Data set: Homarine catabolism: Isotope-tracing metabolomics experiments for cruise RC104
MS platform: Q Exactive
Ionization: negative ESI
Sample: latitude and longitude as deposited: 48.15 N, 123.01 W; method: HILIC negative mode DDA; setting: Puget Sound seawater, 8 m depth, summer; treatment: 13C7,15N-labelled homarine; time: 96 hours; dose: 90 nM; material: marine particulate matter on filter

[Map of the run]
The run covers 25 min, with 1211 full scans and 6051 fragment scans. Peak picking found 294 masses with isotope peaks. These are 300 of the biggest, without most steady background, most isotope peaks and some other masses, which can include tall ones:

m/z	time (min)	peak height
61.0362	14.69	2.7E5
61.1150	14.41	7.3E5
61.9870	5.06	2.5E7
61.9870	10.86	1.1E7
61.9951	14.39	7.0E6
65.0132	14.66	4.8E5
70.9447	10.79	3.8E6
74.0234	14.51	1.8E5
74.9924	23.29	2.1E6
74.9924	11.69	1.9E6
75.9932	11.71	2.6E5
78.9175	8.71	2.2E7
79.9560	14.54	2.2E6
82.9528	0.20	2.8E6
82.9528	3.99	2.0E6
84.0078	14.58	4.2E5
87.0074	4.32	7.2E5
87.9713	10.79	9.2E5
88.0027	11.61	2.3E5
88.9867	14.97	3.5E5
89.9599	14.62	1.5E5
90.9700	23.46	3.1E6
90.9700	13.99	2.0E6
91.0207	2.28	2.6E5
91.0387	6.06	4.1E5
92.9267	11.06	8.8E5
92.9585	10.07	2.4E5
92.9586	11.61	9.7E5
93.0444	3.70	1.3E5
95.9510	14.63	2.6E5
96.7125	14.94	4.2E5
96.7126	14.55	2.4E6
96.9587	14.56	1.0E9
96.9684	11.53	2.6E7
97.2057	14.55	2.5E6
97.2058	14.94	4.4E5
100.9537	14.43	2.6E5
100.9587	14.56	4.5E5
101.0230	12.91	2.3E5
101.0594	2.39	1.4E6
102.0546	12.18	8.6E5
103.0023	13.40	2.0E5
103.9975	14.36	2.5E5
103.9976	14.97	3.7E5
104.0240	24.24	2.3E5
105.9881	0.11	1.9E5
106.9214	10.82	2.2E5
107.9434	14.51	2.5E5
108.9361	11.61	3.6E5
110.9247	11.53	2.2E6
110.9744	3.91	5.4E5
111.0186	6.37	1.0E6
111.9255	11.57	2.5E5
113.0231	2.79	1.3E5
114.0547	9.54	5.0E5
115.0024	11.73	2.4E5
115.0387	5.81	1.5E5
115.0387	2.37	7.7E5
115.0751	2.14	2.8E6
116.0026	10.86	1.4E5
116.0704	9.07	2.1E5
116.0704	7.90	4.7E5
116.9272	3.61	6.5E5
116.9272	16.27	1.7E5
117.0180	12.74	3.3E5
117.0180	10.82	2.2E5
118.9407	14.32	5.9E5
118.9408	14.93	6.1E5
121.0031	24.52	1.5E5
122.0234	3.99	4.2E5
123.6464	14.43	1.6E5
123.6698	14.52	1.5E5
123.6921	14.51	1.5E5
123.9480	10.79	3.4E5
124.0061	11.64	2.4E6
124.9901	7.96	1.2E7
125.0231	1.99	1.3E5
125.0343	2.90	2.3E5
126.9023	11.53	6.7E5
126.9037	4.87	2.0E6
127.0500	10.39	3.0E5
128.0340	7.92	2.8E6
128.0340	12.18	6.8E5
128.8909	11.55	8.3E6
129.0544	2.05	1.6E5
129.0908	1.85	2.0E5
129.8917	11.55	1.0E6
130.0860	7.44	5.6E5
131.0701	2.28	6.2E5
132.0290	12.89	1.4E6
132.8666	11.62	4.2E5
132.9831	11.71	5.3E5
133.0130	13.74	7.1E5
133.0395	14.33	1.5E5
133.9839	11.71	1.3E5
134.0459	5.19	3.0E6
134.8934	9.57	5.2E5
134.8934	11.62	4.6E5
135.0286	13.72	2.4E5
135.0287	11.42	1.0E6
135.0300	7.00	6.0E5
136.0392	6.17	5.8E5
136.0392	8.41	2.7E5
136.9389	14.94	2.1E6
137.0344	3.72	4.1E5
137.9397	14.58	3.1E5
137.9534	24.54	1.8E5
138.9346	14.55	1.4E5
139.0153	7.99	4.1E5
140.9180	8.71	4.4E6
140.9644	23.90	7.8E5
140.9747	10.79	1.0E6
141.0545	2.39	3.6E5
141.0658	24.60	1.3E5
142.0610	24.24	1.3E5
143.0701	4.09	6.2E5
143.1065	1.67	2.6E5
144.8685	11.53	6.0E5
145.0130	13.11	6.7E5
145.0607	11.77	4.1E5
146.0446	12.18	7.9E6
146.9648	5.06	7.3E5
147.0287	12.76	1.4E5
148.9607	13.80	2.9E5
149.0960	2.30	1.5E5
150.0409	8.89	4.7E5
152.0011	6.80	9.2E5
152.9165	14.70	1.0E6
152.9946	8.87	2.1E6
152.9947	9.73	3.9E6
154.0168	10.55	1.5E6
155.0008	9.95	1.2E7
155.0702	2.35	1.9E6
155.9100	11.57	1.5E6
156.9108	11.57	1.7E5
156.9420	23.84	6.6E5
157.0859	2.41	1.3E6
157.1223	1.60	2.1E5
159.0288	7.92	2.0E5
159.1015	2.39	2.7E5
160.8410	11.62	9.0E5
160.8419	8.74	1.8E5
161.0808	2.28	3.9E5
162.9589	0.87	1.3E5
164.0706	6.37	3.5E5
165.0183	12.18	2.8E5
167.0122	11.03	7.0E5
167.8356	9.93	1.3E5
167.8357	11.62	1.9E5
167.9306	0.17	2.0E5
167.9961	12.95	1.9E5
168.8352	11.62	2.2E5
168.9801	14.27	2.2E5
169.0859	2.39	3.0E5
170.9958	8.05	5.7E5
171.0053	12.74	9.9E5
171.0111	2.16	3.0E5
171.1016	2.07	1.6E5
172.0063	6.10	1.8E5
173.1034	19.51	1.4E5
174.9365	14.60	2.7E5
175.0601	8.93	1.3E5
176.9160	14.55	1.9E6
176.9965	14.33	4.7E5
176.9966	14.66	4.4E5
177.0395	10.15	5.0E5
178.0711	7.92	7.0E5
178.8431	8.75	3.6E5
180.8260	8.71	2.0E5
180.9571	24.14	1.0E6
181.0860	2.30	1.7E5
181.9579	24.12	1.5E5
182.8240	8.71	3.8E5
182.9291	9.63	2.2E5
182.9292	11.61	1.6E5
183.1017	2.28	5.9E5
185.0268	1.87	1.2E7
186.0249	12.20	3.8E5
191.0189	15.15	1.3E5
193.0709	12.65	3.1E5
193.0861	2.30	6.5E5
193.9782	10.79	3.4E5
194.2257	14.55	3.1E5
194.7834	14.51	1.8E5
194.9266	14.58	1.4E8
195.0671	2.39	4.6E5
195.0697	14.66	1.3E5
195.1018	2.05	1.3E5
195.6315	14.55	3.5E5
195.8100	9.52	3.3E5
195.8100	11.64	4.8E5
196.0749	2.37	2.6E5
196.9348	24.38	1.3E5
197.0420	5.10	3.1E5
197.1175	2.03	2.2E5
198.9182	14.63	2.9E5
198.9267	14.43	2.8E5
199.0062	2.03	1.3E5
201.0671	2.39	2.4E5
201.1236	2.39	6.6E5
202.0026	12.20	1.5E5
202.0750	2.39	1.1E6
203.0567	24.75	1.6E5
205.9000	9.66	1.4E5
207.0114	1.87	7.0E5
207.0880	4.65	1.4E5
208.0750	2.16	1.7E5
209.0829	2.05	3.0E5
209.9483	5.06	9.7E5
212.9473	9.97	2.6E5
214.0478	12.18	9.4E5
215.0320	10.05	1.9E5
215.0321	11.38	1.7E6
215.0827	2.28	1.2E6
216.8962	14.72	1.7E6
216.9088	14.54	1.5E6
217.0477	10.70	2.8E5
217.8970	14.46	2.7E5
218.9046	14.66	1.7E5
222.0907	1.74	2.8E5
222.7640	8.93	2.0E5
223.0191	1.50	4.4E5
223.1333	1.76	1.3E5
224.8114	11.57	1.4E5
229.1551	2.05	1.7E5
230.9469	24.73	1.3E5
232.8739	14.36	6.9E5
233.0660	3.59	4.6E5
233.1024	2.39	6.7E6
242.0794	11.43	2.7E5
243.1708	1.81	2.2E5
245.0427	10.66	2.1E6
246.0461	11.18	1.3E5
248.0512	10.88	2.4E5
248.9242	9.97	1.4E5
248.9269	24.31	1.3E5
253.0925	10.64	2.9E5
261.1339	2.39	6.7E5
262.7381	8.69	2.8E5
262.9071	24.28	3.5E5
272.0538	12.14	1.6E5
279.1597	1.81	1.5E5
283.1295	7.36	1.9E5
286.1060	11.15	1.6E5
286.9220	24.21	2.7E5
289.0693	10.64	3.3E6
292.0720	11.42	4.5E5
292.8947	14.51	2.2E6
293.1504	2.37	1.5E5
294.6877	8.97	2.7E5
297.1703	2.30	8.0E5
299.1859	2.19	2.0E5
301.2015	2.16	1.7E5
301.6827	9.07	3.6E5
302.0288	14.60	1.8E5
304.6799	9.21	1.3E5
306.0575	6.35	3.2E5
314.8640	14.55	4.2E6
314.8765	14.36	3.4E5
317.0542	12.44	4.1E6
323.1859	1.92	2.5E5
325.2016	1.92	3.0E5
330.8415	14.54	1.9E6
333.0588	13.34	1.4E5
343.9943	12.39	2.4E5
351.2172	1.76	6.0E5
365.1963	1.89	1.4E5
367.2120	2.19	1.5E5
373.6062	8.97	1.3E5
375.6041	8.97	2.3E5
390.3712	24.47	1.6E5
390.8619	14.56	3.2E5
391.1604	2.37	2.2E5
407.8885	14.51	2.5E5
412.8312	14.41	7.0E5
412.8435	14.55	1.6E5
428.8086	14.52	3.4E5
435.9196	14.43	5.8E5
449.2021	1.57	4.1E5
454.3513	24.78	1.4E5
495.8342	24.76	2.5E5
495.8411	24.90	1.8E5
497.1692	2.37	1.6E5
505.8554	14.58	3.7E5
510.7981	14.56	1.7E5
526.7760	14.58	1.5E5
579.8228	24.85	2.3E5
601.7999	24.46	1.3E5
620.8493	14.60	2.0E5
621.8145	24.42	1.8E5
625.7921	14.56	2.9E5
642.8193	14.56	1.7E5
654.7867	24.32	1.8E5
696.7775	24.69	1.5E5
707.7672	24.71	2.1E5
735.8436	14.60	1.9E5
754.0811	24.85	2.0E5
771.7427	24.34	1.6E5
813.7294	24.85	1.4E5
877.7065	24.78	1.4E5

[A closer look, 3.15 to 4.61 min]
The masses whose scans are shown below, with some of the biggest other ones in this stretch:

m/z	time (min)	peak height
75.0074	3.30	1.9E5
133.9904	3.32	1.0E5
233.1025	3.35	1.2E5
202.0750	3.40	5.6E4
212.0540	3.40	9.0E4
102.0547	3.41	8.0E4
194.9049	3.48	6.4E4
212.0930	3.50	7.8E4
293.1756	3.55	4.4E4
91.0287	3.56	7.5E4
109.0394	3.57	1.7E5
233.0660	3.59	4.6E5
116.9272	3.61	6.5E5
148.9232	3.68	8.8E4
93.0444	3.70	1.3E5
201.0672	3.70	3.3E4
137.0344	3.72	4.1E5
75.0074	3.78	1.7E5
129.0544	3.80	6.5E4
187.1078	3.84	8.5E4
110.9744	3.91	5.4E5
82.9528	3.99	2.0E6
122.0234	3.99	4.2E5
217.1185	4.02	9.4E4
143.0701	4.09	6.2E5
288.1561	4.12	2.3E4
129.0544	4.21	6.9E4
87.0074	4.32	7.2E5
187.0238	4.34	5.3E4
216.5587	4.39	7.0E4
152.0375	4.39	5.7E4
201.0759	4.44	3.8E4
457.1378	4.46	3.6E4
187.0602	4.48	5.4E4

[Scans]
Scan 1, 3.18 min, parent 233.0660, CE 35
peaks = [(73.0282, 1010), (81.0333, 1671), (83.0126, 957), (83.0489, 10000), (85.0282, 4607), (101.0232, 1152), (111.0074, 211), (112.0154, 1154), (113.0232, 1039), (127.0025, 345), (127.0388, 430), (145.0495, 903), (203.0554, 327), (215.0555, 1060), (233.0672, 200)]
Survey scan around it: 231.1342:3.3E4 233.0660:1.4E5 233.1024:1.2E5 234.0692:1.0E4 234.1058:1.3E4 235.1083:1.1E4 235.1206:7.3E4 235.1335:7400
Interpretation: Best ion formula, uncertain: C9H13O7-. (p = 0.51).
Peak assignments: 73.0282 C3H5O2- | 81.0333 C5H5O- | 83.0126 C4H3O2- | 83.0489 C5H7O- | 85.0282 C4H5O2- | 101.0232 C4H5O3- | 112.0154 C5H4O3-• | 113.0232 C5H5O3- | 127.0388 C6H7O3- | 145.0495 C6H9O4- (C3H4O3 lost)

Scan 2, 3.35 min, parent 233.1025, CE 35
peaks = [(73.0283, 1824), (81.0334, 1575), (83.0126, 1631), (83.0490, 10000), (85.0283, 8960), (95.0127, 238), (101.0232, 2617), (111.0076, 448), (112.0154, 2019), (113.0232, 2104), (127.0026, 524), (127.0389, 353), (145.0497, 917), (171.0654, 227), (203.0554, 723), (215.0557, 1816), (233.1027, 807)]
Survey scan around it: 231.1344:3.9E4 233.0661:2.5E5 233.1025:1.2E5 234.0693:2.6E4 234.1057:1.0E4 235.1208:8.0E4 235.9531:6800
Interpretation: Candidate ion formulas, none certain: C10H17O6-, score 0.93. The first would be C10H18O6 as [M-H]-. Under C10H17O6-: assigned product ions: 145.0497 C6H9O4-, 127.0026 C5H3O4-, 113.0232 C5H5O3-, 111.0076 C5H3O3-, 101.0232 C4H5O3-, 85.0283 C4H5O2-, 83.0490 C5H7O-, 83.0126 C4H3O2-, 81.0334 C5H5O-, 73.0283 C3H5O2-. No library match. The spectrum may be mixed.

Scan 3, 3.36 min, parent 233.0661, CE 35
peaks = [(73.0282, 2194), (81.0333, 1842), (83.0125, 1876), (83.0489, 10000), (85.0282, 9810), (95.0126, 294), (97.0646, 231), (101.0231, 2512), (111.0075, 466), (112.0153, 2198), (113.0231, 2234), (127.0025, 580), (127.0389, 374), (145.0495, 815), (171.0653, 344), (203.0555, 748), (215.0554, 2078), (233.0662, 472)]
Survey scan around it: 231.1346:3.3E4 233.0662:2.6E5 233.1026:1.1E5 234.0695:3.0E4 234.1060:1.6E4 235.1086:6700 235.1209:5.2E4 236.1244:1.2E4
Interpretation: Best ion formula, uncertain: C9H13O7-. (p = 0.51).
Peak assignments: 73.0282 C3H5O2- | 81.0333 C5H5O- | 83.0125 C4H3O2- | 83.0489 C5H7O- | 85.0282 C4H5O2- | 101.0231 C4H5O3- | 111.0075 C5H3O3- | 112.0153 C5H4O3-• | 113.0231 C5H5O3- | 127.0025 C5H3O4- | 145.0495 C6H9O4- (C3H4O3 lost) | 233.0662 C9H13O7- precursor

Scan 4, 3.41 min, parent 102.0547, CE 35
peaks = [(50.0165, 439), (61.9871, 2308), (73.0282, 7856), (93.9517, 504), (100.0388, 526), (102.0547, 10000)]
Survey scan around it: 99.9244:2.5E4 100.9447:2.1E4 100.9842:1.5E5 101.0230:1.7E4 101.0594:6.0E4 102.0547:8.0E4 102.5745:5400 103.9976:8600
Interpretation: By mass alone: 100.0388 C4H6NO2-, 73.0282 C3H5O2-. No confident formula. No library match.

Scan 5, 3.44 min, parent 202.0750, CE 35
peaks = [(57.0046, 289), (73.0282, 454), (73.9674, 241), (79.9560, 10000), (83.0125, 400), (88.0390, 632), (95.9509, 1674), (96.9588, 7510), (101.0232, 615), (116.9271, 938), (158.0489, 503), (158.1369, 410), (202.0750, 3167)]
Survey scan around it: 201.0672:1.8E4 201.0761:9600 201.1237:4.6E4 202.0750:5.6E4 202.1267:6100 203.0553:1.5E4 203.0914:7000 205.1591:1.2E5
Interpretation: No confident formula. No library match.

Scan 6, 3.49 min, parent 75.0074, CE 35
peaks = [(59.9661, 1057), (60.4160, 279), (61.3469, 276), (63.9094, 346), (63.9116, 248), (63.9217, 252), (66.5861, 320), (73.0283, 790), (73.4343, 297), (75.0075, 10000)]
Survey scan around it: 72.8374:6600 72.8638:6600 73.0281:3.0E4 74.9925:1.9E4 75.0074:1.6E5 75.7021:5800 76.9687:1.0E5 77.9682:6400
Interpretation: Likely inorganic or metal-containing ion. (p = 0.65)

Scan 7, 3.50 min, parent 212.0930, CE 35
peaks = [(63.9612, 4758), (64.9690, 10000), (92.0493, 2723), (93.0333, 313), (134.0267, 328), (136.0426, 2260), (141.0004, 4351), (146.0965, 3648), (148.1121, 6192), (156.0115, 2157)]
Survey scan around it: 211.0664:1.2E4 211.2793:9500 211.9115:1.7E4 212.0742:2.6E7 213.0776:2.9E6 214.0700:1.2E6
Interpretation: By mass alone: 148.1121 C10H14N-, 146.0965 C10H12N-, 92.0493 C6H6N-. No confident formula. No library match. The spectrum may be mixed.

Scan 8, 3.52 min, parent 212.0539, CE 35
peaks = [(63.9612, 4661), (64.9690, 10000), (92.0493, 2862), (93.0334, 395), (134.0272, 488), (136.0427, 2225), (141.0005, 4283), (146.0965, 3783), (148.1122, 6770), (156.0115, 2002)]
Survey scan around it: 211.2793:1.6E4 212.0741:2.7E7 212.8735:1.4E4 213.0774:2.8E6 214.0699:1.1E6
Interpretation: Best ion formula, uncertain: C7H11NNaO5-. Another ion of the same compound would help confirm this. The spectrum may be mixed.

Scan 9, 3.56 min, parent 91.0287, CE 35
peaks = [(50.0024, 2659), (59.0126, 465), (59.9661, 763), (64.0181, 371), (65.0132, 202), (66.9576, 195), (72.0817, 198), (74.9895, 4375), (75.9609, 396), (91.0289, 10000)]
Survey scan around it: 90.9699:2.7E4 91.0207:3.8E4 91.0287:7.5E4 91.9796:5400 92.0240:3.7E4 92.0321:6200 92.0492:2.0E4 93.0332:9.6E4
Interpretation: By mass alone: 64.0181 C4H2N-. No confident formula. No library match.

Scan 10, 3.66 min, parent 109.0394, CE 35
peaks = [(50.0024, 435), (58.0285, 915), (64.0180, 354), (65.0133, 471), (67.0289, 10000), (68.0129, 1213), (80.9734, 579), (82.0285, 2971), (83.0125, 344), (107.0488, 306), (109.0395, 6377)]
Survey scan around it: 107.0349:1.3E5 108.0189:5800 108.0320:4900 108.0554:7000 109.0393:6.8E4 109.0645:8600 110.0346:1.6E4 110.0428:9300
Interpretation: Precursor loses HCN to 82.0285, C2H2O to 67.0289. By mass alone: 82.0285 C4H4NO-, 68.0129 C3H2NO-, 67.0289 C3H3N2-. No confident formula. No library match.

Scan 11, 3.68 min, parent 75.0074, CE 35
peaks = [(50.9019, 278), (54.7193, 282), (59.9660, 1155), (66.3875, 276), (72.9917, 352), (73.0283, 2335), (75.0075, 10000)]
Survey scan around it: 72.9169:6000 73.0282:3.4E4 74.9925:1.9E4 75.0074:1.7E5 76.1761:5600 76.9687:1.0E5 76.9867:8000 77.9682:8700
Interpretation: Likely inorganic or metal-containing ion. This scan alone may not settle the call. (p = 0.78)

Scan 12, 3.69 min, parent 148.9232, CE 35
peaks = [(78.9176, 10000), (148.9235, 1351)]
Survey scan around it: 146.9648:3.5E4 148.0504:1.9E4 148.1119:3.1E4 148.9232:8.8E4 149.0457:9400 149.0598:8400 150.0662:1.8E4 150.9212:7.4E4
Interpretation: Likely inorganic or metal-containing ion. (p = 0.65)

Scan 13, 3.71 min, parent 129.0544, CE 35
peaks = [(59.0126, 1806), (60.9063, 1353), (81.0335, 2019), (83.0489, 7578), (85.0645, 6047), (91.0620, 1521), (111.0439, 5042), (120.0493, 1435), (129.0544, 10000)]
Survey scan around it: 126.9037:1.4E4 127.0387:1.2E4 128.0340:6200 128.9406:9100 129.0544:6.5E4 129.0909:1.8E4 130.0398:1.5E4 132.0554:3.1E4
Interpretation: Ion formula C6H9O3-; adduct and structure open. (p = 0.91).
Peak assignments: 59.0126 C2H3O2- (C4H6O lost) | 81.0335 C5H5O- (CH4O2 lost) | 83.0489 C5H7O- (CH2O2 lost) | 85.0645 C5H9O- (CO2 lost) | 111.0439 C6H7O2- (H2O lost) | 129.0544 C6H9O3- precursor

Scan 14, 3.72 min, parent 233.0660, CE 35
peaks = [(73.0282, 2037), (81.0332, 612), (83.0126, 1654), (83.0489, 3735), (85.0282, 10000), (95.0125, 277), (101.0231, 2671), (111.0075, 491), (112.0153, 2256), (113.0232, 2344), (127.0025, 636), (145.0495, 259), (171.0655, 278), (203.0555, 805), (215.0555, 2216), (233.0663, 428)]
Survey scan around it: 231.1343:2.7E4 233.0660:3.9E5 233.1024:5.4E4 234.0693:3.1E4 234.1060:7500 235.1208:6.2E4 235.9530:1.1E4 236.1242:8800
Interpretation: Best ion formula, uncertain: C9H13O7-. (p = 0.51).
Peak assignments: 73.0282 C3H5O2- | 81.0332 C5H5O- | 83.0126 C4H3O2- | 83.0489 C5H7O- | 85.0282 C4H5O2- | 101.0231 C4H5O3- | 111.0075 C5H3O3- | 112.0153 C5H4O3-• | 113.0232 C5H5O3- | 127.0025 C5H3O4- | 233.0663 C9H13O7- precursor

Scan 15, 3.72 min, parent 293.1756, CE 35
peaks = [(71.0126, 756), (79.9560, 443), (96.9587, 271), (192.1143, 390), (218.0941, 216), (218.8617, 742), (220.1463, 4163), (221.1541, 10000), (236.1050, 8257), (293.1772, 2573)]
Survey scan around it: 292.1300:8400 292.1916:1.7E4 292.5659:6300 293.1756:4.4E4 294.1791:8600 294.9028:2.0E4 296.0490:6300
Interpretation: Ion formula C17H25O4-; adduct and structure open. This scan alone may not settle the call.

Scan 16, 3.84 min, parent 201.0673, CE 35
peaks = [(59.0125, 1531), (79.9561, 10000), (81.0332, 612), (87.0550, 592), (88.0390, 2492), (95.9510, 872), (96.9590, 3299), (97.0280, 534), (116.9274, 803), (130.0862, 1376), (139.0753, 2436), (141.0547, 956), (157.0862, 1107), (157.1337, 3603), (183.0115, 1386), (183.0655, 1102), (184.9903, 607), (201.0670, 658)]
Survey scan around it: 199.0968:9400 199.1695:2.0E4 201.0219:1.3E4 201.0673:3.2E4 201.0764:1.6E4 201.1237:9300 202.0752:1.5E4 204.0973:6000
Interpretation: By mass alone: 88.0390 C3H6NO2-, 87.0550 C3H7N2O-, 59.0125 C2H3O2-. No confident formula. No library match. The spectrum may be mixed.

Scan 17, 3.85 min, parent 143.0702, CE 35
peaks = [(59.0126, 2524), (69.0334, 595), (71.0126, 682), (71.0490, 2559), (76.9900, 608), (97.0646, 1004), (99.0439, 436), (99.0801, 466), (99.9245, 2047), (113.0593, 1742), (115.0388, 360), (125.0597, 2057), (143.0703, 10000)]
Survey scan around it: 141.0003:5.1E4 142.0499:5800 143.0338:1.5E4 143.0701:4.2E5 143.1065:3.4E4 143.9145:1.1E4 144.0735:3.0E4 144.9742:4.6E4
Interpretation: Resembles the [M-H]- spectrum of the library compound (CCOC(=O)CCC(=O)C(=O)OCC, m/z 201.0768); the precursor differs by -C2H2O2. Likely C7H12O3, observed as [M-H]-. The scaffold is a hypothesis.
Peak assignments: 59.0126 C2H3O2- (C5H8O lost) | 69.0334 C4H5O- (C3H6O2 lost) | 71.0126 C3H3O2- (C4H8O lost) | 71.0490 C4H7O- (C3H4O2 lost) | 97.0646 C6H9O- (CH2O2 lost) | 99.0801 C6H11O- (CO2 lost) | 125.0597 C7H9O2- (H2O lost) | 143.0703 C7H11O3- precursor

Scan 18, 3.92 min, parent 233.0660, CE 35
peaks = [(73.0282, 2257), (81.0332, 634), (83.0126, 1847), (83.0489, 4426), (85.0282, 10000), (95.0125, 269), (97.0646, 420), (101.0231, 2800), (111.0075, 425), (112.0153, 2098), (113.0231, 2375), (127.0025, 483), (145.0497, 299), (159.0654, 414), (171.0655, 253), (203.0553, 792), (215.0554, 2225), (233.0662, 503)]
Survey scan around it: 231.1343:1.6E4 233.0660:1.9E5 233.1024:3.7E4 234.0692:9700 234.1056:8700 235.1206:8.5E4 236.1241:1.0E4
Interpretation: Best ion formula, uncertain: C9H13O7-. (p = 0.51).
Peak assignments: 73.0282 C3H5O2- | 81.0332 C5H5O- | 83.0126 C4H3O2- | 83.0489 C5H7O- | 85.0282 C4H5O2- | 97.0646 C6H9O- | 101.0231 C4H5O3- | 111.0075 C5H3O3- | 112.0153 C5H4O3-• | 113.0231 C5H5O3- | 127.0025 C5H3O4- | 159.0654 C7H11O4- (C2H2O3 lost) | 233.0662 C9H13O7- precursor

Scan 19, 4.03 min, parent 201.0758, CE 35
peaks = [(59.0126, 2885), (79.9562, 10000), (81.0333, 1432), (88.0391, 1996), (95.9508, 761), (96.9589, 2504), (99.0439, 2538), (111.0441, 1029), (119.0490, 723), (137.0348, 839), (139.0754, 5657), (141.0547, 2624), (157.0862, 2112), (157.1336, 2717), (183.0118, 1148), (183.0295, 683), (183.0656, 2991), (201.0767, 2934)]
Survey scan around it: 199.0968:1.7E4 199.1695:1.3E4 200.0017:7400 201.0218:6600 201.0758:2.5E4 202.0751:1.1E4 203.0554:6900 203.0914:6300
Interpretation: Ion formula C9H13O5-; adduct and structure open.

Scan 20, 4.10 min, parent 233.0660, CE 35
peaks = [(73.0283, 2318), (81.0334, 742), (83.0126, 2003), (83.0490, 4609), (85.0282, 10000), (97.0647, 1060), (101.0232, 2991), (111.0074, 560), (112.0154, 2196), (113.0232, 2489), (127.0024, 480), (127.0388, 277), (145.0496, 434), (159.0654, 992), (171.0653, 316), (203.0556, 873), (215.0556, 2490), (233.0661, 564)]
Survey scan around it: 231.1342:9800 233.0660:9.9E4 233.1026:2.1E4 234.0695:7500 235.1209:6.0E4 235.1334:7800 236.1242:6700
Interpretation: Best ion formula, uncertain: C9H13O7-. (p = 0.51).
Peak assignments: 73.0283 C3H5O2- | 81.0334 C5H5O- | 83.0126 C4H3O2- | 83.0490 C5H7O- | 85.0282 C4H5O2- | 97.0647 C6H9O- | 101.0232 C4H5O3- | 111.0074 C5H3O3- | 112.0154 C5H4O3-• | 113.0232 C5H5O3- | 127.0024 C5H3O4- | 145.0496 C6H9O4- (C3H4O3 lost) | 159.0654 C7H11O4- (C2H2O3 lost) | 233.0661 C9H13O7- precursor

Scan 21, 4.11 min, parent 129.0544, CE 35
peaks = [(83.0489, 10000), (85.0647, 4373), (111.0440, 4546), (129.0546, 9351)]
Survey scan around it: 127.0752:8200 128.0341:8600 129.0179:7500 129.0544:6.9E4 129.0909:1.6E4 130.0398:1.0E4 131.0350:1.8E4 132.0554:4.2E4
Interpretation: Ion formula C6H9O3-; adduct and structure open. (p = 0.91).
Peak assignments: 83.0489 C5H7O- (CH2O2 lost) | 85.0647 C5H9O- (CO2 lost) | 111.0440 C6H7O2- (H2O lost) | 129.0546 C6H9O3- precursor

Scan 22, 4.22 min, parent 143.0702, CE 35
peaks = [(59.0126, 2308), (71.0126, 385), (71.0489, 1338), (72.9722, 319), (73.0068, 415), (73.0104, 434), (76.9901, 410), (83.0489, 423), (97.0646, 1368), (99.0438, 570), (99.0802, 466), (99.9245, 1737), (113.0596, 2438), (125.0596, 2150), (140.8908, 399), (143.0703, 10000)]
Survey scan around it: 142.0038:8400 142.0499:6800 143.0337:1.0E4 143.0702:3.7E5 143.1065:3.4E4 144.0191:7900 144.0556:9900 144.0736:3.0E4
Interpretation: Ion formula C7H11O3-; adduct and structure open. (p = 0.91).
Peak assignments: 59.0126 C2H3O2- (C5H8O lost) | 71.0126 C3H3O2- (C4H8O lost) | 71.0489 C4H7O- (C3H4O2 lost) | 83.0489 C5H7O- (C2H4O2 lost) | 97.0646 C6H9O- (CH2O2 lost) | 99.0438 C5H7O2- (C2H4O lost) | 99.0802 C6H11O- (CO2 lost) | 113.0596 C6H9O2- (CH2O lost) | 125.0596 C7H9O2- (H2O lost) | 143.0703 C7H11O3- precursor

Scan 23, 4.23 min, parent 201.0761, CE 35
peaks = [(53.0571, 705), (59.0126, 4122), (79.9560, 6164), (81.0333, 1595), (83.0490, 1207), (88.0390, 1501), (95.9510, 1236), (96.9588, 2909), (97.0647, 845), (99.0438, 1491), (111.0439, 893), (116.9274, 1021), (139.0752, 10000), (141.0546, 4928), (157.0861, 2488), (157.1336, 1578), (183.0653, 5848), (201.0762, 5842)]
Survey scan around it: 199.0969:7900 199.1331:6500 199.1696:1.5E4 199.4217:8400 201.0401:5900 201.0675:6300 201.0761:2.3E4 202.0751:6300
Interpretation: Ion formula C9H13O5-; adduct and structure open. (p = 1.00).
Peak assignments: 59.0126 C2H3O2- | 81.0333 C5H5O- | 83.0490 C5H7O- | 97.0647 C6H9O- | 99.0438 C5H7O2- | 111.0439 C6H7O2- (C3H6O3 lost) | 139.0752 C8H11O2- (CH2O3 lost) | 141.0546 C7H9O3- (C2H4O2 lost) | 157.0861 C8H13O3- (CO2 lost) | 201.0762 C9H13O5- precursor

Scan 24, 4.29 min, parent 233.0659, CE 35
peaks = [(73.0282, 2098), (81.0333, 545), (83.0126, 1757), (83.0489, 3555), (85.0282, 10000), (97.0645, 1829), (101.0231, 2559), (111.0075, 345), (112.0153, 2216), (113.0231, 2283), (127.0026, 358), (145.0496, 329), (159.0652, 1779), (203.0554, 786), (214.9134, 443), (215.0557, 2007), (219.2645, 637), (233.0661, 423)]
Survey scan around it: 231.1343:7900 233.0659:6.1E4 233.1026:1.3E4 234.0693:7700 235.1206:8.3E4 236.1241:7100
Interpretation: Best ion formula, uncertain: C9H13O7-. (p = 0.51).
Peak assignments: 73.0282 C3H5O2- | 81.0333 C5H5O- | 83.0126 C4H3O2- | 83.0489 C5H7O- | 85.0282 C4H5O2- | 97.0645 C6H9O- | 101.0231 C4H5O3- | 112.0153 C5H4O3-• | 113.0231 C5H5O3- | 159.0652 C7H11O4- (C2H2O3 lost) | 233.0661 C9H13O7- precursor

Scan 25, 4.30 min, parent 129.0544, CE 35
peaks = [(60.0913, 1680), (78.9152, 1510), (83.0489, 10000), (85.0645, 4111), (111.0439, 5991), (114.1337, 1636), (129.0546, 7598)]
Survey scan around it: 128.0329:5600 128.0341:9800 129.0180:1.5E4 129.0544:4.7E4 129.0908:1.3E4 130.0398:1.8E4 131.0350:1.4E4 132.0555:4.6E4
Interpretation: Ion formula C6H9O3-; adduct and structure open. (p = 0.91).
Peak assignments: 83.0489 C5H7O- (CH2O2 lost) | 85.0645 C5H9O- (CO2 lost) | 111.0439 C6H7O2- (H2O lost) | 129.0546 C6H9O3- precursor

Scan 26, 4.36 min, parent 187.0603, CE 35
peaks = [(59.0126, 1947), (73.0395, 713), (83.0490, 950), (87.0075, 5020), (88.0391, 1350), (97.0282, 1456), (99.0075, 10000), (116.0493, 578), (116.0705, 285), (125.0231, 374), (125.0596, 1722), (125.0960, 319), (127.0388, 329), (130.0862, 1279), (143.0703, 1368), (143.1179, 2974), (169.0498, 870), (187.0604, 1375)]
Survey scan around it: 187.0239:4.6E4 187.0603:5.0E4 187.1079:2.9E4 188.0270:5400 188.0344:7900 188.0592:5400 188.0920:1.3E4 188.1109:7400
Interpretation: Ion C8H11O5-, likely [M-H]- of C8H12O5; structure open. (p = 0.80) The spectrum may be mixed.
Peak assignments: 59.0126 C2H3O2- | 83.0490 C5H7O- | 87.0075 C3H3O3- | 97.0282 C5H5O2- (C3H6O3 lost) | 99.0075 C4H3O3- (C4H8O2 lost) | 125.0596 C7H9O2- (CH2O3 lost) | 143.0703 C7H11O3- (CO2 lost) | 187.0604 C8H11O5- precursor

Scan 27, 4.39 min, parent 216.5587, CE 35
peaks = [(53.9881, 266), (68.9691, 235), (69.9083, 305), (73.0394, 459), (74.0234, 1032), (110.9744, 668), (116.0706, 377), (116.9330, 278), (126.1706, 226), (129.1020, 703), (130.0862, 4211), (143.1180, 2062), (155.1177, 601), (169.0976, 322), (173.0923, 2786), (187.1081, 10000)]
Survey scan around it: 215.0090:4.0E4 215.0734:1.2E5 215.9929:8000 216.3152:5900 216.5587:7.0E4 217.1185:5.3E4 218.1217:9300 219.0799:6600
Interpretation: No confident formula. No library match.

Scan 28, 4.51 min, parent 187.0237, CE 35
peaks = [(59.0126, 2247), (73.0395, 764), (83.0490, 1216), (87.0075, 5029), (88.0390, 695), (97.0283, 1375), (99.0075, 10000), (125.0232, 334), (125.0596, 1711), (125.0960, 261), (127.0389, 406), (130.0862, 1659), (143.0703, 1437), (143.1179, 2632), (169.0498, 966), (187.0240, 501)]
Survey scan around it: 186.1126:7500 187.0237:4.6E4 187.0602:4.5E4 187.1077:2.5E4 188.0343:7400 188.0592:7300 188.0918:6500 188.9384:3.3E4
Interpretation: Best ion formula, uncertain: C7H7O6-. The call may need more than this one scan. (p = 0.58) The spectrum may be mixed.
Peak assignments: 59.0126 C2H3O2- | 87.0075 C3H3O3- | 97.0283 C5H5O2- (C2H2O4 lost) | 99.0075 C4H3O3- (C3H4O3 lost) | 187.0240 C7H7O6- precursor

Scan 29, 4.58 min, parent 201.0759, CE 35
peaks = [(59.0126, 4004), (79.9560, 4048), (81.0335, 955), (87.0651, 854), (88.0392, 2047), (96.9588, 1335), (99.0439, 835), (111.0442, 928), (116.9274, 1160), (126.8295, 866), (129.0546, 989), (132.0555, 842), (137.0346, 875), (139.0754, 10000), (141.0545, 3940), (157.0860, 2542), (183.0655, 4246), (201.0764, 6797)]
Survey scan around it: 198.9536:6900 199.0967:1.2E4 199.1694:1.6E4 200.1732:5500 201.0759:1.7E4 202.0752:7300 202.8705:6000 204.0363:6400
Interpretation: Precursor loses C2H4O2 to 141.0545. By mass alone: 157.0860 C8H13O3-, 141.0545 C7H9O3-, 129.0546 C6H9O3-, 111.0442 C6H7O2-, 59.0126 C2H3O2-. No confident formula. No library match.

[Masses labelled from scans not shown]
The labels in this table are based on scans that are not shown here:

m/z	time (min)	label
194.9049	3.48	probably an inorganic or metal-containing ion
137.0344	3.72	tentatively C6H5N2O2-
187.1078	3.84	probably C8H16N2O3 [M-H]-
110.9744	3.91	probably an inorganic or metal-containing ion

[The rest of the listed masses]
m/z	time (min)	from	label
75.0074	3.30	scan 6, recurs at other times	probably an inorganic or metal-containing ion (perhaps background, or a peak's tail)
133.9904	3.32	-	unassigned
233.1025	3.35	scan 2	unassigned
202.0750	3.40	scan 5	unassigned
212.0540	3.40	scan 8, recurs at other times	tentatively C7H11NNaO5- (the spectrum may be mixed) (perhaps background, or a peak's tail)
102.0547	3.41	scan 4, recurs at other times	unassigned (perhaps background, or a peak's tail)
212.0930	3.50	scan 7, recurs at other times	unassigned (perhaps background, or a peak's tail)
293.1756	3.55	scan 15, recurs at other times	probably C17H25O4- (perhaps background, or a peak's tail)
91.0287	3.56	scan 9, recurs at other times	unassigned (perhaps background, or a peak's tail)
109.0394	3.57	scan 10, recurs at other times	unassigned (perhaps background, or a peak's tail)
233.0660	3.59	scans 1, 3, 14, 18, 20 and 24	tentatively C9H13O7-
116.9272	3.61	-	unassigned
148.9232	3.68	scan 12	probably an inorganic or metal-containing ion
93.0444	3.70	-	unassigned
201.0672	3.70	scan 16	unassigned
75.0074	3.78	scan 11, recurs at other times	probably an inorganic or metal-containing ion (perhaps background, or a peak's tail)
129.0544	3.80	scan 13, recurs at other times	C6H9O3- (perhaps background, or a peak's tail)
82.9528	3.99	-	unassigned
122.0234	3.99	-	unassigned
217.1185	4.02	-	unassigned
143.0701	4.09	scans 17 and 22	probably C7H12O3 [M-H]-
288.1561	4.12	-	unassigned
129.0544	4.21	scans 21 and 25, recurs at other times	C6H9O3- (perhaps background, or a peak's tail)
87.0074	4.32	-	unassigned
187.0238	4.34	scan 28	tentatively C7H7O6- (the spectrum may be mixed)
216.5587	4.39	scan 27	unassigned
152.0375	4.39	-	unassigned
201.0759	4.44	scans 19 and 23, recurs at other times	probably C9H13O5- (perhaps background, or a peak's tail)
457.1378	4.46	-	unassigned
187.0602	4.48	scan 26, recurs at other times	probably C8H12O5 [M-H]- (the spectrum may be mixed) (perhaps background, or a peak's tail)